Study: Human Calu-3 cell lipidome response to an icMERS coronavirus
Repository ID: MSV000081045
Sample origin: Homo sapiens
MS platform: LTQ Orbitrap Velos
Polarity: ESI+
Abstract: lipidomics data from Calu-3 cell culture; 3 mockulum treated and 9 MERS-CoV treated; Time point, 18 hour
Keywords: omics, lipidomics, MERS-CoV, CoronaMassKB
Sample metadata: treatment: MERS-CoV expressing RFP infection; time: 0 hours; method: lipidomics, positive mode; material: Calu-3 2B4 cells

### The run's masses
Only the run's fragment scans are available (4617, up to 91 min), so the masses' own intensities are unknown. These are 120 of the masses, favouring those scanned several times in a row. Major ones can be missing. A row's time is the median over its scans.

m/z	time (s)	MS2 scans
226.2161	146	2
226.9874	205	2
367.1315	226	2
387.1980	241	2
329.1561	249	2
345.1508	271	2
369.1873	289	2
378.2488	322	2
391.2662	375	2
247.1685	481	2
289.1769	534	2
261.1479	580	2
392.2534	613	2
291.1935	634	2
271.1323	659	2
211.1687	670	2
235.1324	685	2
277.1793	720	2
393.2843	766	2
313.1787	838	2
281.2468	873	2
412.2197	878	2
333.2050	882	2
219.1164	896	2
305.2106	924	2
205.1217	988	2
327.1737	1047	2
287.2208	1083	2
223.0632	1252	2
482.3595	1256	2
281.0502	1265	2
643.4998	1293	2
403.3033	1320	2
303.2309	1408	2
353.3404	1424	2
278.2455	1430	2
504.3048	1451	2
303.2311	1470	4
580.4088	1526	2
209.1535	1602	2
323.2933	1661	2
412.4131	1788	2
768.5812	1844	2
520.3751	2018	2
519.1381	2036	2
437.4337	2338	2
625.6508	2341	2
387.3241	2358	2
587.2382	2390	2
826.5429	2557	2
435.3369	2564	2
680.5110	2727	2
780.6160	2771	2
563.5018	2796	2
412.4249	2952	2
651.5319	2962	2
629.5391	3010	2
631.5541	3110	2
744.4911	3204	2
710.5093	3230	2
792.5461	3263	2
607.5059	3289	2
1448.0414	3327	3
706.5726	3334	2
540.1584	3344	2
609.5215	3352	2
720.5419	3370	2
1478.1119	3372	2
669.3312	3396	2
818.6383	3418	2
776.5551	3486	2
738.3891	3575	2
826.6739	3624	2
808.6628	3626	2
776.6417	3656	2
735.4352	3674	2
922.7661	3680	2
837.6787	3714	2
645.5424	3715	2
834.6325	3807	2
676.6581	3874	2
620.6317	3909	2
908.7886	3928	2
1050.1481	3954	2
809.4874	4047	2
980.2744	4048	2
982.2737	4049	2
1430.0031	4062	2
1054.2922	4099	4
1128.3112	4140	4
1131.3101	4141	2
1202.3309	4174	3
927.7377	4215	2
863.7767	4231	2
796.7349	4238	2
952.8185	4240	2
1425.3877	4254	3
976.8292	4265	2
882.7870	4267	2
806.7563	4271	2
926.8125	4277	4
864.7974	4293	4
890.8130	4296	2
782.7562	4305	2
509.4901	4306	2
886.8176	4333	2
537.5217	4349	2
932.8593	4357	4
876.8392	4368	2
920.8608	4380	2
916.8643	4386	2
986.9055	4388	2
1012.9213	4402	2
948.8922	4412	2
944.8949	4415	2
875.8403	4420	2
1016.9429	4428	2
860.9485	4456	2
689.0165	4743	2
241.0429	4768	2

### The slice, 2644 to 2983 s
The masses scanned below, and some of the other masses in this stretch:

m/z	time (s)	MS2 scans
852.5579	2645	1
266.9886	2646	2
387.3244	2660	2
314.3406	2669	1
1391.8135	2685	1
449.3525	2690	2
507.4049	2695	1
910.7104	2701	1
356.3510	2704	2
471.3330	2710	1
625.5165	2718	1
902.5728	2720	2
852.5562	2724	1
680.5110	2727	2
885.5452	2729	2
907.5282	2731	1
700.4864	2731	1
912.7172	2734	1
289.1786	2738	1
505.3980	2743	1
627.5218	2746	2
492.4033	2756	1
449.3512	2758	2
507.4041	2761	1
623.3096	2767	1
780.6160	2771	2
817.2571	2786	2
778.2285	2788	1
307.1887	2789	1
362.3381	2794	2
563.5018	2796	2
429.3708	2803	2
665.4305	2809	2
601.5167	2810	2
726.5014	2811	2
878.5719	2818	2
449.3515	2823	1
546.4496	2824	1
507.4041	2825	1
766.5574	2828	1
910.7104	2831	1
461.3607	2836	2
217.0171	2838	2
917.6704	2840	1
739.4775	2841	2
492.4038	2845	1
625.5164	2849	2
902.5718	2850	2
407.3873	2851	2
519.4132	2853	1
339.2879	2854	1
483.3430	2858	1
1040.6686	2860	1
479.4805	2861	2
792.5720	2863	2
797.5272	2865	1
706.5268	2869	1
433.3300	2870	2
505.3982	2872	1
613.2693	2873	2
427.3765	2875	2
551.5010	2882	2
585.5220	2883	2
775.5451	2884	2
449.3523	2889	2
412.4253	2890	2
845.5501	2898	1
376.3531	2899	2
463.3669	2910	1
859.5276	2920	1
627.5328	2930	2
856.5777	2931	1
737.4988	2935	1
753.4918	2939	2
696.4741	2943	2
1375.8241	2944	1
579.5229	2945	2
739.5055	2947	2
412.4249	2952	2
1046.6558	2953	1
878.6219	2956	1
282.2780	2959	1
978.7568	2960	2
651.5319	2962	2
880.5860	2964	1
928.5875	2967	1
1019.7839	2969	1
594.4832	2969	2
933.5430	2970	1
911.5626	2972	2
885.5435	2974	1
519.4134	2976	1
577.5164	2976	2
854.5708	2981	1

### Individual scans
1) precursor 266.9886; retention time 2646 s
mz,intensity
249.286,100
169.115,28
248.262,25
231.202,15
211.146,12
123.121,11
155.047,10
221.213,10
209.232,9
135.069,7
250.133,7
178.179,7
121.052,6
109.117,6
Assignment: Likely inorganic or metal-containing ion. This scan alone may not settle the call.

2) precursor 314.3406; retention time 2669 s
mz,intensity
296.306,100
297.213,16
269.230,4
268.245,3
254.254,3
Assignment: Tentative composition C20H44NO+.

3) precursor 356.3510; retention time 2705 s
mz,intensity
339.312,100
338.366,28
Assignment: Composition C22H46NO2+; not identified further.

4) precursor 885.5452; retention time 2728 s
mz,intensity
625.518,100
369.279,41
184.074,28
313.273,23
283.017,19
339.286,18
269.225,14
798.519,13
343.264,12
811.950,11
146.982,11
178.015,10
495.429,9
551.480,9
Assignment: Probably PI 38:5, C47H81O13P, as [M+H]+.
Peak formulas, by exact mass: 369.279 C25H37O2+; 343.264 C23H35O2+; 313.273 C19H37O3+; 269.225 C20H29+

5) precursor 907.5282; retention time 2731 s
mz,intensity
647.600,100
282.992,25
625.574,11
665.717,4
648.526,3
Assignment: Comes out with scan 4, and the two masses fit one molecule, C47H81O13P, as [M+H]+ there and [M+Na]+ here. [M+Na]+ of PI 38:5, C47H81O13P. This ion alone may not settle the call.
Peak formulas, by exact mass: 647.600 C42H79O4+; 625.574 C39H77O5+

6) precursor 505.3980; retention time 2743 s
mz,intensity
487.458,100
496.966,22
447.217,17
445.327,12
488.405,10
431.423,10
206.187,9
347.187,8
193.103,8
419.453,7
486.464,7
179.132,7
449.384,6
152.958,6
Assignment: Tentative composition C30H53N2O4+. This scan alone may not settle the call.

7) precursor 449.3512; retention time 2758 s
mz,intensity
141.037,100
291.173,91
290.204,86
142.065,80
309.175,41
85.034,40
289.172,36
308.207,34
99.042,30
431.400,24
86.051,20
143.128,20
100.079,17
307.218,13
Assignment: By mass alone: 143.128 C6H15N4+, 142.065 C10H8N+.

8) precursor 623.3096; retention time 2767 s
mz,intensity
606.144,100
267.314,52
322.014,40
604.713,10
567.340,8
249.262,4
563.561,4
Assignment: Tentative composition C38H43N2O6+. Some main peaks are unassigned, so the spectrum may be mixed.

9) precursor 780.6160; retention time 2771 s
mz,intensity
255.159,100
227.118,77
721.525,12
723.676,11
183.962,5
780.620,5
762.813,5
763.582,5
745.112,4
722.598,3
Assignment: Likely formula C42H82O11 ([M+NH4]+, ion C42H86NO11+). Class: Glycerolipids. This scan alone may not settle the call.
Peak formulas, by exact mass: 780.620 C42H86NO11+ precursor; 255.159 C14H23O4+
Candidates for C42H82O11 [M+NH4]+, with the chance of each: 17% CCCCCCCCCCCCCC(=O)OCCOCCOCCOCCOCCOCCOCCOCCOC(=O)CCCCCCCCCCC (in silico); 83% something else

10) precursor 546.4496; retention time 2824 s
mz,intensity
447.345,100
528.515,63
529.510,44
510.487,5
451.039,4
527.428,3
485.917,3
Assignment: Tentative composition C34H60NO4+. This scan alone may not settle the call.

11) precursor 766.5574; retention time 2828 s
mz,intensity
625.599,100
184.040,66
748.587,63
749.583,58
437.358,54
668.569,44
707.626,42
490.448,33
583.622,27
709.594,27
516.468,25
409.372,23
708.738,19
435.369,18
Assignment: Tentative composition C40H81NO10P+.

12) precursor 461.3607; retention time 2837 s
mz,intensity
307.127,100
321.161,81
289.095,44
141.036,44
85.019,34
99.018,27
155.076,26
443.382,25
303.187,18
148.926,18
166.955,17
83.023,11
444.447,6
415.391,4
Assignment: Tentative composition C29H49O4+. This scan alone may not settle the call. Some main peaks are unassigned, so the spectrum may be mixed.

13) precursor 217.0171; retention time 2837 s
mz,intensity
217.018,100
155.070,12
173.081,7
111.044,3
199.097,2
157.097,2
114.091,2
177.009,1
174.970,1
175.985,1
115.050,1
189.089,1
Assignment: No confident match or formula.

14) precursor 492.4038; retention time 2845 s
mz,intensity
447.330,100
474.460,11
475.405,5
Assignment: Tentative composition C30H54NO4+. This scan alone may not settle the call.

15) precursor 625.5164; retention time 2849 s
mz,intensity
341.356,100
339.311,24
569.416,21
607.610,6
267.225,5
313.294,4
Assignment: Composition C41H69O4+; not identified further. This scan alone may not settle the call. Some main peaks are unassigned, so the spectrum may be mixed.

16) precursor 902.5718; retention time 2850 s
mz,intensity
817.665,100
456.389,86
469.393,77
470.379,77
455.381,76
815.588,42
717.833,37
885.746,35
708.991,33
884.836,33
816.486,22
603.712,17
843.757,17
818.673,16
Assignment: Tentative composition C47H85NO13P+.

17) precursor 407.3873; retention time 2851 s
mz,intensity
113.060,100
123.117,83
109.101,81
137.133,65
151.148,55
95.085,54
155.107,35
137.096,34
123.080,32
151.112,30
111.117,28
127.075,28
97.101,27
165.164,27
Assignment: Composition C27H51O2+; not identified further.
Peak formulas, by exact mass: 165.164 C12H21+; 155.107 C9H15O2+; 151.148 C11H19+; 151.112 C10H15O+; 137.133 C10H17+; 137.096 C9H13O+; 127.075 C7H11O2+; 123.117 C9H15+; 123.080 C8H11O+; 113.060 C6H9O2+; 111.117 C8H15+; 109.101 C8H13+; 97.101 C7H13+; 95.085 C7H11+

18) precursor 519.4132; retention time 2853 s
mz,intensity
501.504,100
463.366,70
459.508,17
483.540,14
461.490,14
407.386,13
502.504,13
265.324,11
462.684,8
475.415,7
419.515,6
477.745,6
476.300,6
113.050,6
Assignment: Tentative composition C31H55N2O4+. This scan alone may not settle the call.

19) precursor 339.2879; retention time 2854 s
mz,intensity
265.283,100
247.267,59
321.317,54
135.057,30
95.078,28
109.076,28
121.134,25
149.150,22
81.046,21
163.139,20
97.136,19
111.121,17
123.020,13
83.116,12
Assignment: Composition C21H39O3+; not identified further. This scan alone may not settle the call. Some main peaks are unassigned, so the spectrum may be mixed.

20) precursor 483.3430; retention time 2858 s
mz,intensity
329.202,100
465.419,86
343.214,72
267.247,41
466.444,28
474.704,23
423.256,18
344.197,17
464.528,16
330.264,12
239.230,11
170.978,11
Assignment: Composition C29H48NaO4+; not identified further. This scan alone may not settle the call.

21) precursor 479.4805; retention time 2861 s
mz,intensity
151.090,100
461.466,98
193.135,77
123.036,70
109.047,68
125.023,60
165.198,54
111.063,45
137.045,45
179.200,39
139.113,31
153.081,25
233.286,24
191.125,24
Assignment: By mass alone: 125.023 C6H5O3+.

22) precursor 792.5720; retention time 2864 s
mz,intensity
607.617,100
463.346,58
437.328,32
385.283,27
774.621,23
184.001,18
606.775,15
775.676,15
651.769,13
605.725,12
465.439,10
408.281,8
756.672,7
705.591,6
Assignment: Tentative composition C42H83NO10P+. Class: Glycerophospholipids.
Peak formulas, by exact mass: 437.328 C26H45O5+; 184.001 C3H7NO6P+

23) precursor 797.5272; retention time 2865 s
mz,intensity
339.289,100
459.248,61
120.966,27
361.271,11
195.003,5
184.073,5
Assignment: Tentative composition C42H79NaO10P+.
Peak formulas, by exact mass: 459.248 C21H41NaO7P+; 361.271 C21H38NaO3+; 339.289 C21H39O3+; 195.003 C3H9NaO6P+

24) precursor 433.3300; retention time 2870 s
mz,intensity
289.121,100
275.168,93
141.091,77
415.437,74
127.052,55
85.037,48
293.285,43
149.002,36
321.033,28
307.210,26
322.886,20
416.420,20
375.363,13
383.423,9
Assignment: Tentative composition C27H45O4+. Some main peaks are unassigned, so the spectrum may be mixed.

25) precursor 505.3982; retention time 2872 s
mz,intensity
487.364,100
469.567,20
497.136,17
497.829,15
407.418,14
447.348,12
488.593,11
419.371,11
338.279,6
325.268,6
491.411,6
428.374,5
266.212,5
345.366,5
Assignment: Tentative composition C30H53N2O4+. This scan alone may not settle the call.
Peak formulas, by exact mass: 487.364 C30H49NO4+•; 447.348 C28H47O4+ (loss of C2H6N2); 428.374 C25H50NO4+ (loss of C5H3N); 266.212 C16H28NO2+

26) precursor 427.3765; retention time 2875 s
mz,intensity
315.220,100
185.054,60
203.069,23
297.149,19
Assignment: Composition C26H51O4+; not identified further. This scan alone may not settle the call. Some main peaks are unassigned, so the spectrum may be mixed.

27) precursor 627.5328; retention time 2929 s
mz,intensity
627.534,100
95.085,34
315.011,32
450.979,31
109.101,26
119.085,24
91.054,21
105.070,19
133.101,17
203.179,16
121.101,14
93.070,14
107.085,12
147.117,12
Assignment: Likely formula C41H72O5 ([M+H-H2O]+, ion C41H71O4+). Class: Glycerolipids.
Peak formulas, by exact mass: 627.534 C41H71O4+ precursor; 203.179 C15H23+; 147.117 C11H15+; 133.101 C10H13+; 121.101 C9H13+; 119.085 C9H11+; 109.101 C8H13+; 107.085 C8H11+; 105.070 C8H9+; 95.085 C7H11+; 93.070 C7H9+; 91.054 C7H7+

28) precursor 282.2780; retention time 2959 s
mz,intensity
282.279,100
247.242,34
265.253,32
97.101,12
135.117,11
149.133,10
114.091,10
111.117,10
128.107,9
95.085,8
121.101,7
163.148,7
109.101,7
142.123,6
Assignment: A weak lead: FA 18:1 amide, C18H35NO, [M+H]+.
Peak formulas, by exact mass: 282.279 C18H36NO+ precursor; 265.253 C18H33O+ (loss of NH3); 247.242 C18H31+ (loss of H2O + NH3); 149.133 C11H17+; 142.123 C8H16NO+; 135.117 C10H15+; 128.107 C7H14NO+; 121.101 C9H13+; 114.091 C6H12NO+; 111.117 C8H15+; 109.101 C8H13+; 97.101 C7H13+; 95.085 C7H11+

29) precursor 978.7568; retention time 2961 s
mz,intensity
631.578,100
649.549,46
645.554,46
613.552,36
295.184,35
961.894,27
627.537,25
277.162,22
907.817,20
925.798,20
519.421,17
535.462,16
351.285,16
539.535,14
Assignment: Tentative composition C57H104NO11+. This scan alone may not settle the call.

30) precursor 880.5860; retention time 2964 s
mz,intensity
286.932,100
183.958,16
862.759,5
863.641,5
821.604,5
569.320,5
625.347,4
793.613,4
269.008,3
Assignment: Tentative composition C45H87NO13P+. This ion alone may not settle the call.
Peak formulas, by exact mass: 286.932 C4H2NO12P+•

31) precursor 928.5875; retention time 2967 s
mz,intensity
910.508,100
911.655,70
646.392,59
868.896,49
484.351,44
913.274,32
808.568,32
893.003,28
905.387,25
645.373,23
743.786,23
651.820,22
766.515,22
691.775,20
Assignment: Tentative composition C49H87NO13P+.

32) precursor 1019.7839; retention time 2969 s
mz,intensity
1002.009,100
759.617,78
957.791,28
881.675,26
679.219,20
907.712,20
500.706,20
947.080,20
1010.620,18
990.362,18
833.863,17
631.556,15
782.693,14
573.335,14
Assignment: Tentative composition C59H107N2O11+. This ion alone may not settle the call.

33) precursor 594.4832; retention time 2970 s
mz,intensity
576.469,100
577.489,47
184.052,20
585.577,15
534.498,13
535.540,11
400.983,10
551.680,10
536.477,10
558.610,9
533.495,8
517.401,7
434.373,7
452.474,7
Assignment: Composition C32H69NO6P+; not identified further. This scan alone may not settle the call.

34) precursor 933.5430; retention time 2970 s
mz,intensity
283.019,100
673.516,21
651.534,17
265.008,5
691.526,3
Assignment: [M+Na]+ of PI 40:6, C49H83O13P.
Peak formulas, by exact mass: 283.019 C6H13NaO9P+; 265.008 C6H11NaO8P+

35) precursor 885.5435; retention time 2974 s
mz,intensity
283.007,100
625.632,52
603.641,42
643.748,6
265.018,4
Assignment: Likely formula C45H83O13P ([M+Na]+, ion C45H83NaO13P+). This scan alone may not settle the call.

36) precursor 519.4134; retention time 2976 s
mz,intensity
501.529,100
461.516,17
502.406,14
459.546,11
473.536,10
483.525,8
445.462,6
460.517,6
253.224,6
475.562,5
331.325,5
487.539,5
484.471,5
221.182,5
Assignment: Tentative composition C31H55N2O4+. This scan alone may not settle the call.

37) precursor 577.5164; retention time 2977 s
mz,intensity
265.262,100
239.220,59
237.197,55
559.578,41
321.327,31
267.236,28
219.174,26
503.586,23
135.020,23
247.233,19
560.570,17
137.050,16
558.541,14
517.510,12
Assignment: Composition C37H69O4+; not identified further. This scan alone may not settle the call.

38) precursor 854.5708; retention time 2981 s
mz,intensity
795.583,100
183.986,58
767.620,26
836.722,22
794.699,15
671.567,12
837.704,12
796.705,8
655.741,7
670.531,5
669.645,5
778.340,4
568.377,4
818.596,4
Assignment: Tentative composition C43H85NO13P+. This ion alone may not settle the call.

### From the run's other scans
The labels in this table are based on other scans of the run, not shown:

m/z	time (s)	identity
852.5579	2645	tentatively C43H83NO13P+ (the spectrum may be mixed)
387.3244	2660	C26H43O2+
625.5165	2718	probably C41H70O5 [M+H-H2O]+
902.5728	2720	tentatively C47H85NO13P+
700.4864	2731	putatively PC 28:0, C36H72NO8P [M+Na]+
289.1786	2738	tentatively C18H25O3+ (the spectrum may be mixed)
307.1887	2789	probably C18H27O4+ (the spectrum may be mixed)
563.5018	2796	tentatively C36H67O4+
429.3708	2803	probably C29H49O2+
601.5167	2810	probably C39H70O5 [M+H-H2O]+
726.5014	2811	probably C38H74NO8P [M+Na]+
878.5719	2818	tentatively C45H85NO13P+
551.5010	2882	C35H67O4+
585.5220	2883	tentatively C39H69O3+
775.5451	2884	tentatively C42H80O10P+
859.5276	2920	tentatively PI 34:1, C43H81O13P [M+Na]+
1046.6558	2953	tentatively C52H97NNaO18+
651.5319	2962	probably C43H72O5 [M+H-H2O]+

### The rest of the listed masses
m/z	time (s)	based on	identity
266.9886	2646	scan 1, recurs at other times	probably an inorganic or metal-containing ion (perhaps background, or a peak's tail)
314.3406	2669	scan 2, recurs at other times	tentatively C20H44NO+ (perhaps background, or a peak's tail)
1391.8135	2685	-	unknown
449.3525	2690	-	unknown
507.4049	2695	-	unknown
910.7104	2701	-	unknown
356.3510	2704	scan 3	probably C22H46NO2+
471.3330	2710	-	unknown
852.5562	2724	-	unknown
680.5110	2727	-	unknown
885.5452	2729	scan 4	likely PI 38:5, C47H81O13P [M+H]+
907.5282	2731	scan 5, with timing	probably [M+Na]+ of the molecule that gives 885.5452 (likely PI 38:5)
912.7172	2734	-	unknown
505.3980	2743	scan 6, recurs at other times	tentatively C30H53N2O4+ (perhaps background, or a peak's tail)
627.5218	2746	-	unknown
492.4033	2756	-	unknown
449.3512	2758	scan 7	unknown
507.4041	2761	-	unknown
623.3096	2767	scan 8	tentatively C38H43N2O6+ (the spectrum may be mixed)
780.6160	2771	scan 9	probably C42H82O11 [M+NH4]+
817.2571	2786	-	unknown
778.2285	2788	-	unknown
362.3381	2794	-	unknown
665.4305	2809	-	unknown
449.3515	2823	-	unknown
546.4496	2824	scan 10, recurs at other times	tentatively C34H60NO4+ (perhaps background, or a peak's tail)
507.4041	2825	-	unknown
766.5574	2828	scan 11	tentatively C40H81NO10P+
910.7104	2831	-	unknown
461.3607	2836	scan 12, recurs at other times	tentatively C29H49O4+ (the spectrum may be mixed) (perhaps background, or a peak's tail)
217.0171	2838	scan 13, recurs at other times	unknown (perhaps background, or a peak's tail)
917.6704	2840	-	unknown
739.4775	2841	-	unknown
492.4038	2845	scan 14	tentatively C30H54NO4+
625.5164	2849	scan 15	probably C41H69O4+ (the spectrum may be mixed)
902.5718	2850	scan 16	tentatively C47H85NO13P+
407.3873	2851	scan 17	C27H51O2+
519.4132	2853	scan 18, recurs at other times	tentatively C31H55N2O4+ (perhaps background, or a peak's tail)
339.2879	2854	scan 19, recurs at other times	probably C21H39O3+ (the spectrum may be mixed) (perhaps background, or a peak's tail)
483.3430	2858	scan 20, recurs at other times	probably C29H48NaO4+ (perhaps background, or a peak's tail)
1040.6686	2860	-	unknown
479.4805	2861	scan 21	unknown
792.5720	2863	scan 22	tentatively C42H83NO10P+
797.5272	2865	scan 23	tentatively C42H79NaO10P+
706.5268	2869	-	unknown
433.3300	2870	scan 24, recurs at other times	tentatively C27H45O4+ (the spectrum may be mixed) (perhaps background, or a peak's tail)
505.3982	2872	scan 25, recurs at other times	tentatively C30H53N2O4+ (perhaps background, or a peak's tail)
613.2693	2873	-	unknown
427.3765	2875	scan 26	probably C26H51O4+ (the spectrum may be mixed)
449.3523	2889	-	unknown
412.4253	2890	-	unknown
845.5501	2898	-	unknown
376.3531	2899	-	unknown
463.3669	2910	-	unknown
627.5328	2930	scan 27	probably C41H72O5 [M+H-H2O]+
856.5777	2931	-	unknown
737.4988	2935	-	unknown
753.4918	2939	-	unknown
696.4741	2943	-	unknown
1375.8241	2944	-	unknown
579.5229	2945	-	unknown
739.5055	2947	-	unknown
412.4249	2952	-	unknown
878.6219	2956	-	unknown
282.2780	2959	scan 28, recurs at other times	tentatively FA 18:1 amide, C18H35NO [M+H]+, usually a lab contaminant (perhaps background, or a peak's tail)
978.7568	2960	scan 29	tentatively C57H104NO11+
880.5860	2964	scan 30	tentatively C45H87NO13P+
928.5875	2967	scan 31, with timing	probably [M+NH4]+ of the molecule that gives 933.5430 (PI 40:6)
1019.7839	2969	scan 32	tentatively C59H107N2O11+
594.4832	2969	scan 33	probably C32H69NO6P+
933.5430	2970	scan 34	PI 40:6, C49H83O13P [M+Na]+
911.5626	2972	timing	probably [M+H]+ of the molecule that gives 933.5430 (PI 40:6)
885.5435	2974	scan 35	probably C45H83O13P [M+Na]+
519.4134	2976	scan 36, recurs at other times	tentatively C31H55N2O4+ (perhaps background, or a peak's tail)
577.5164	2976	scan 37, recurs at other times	probably C37H69O4+ (perhaps background, or a peak's tail)
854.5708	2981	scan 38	tentatively C43H85NO13P+

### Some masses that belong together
- At 2729 s, 2 masses probably come from one molecule, likely PI 38:5 (C47H81O13P): 885.5452 [M+H]+ and 907.5282 [M+Na]+.
- At 2970 s, 3 masses probably come from one molecule, PI 40:6 (C49H83O13P): 933.5430 [M+Na]+, 911.5626 [M+H]+ and 928.5875 [M+NH4]+.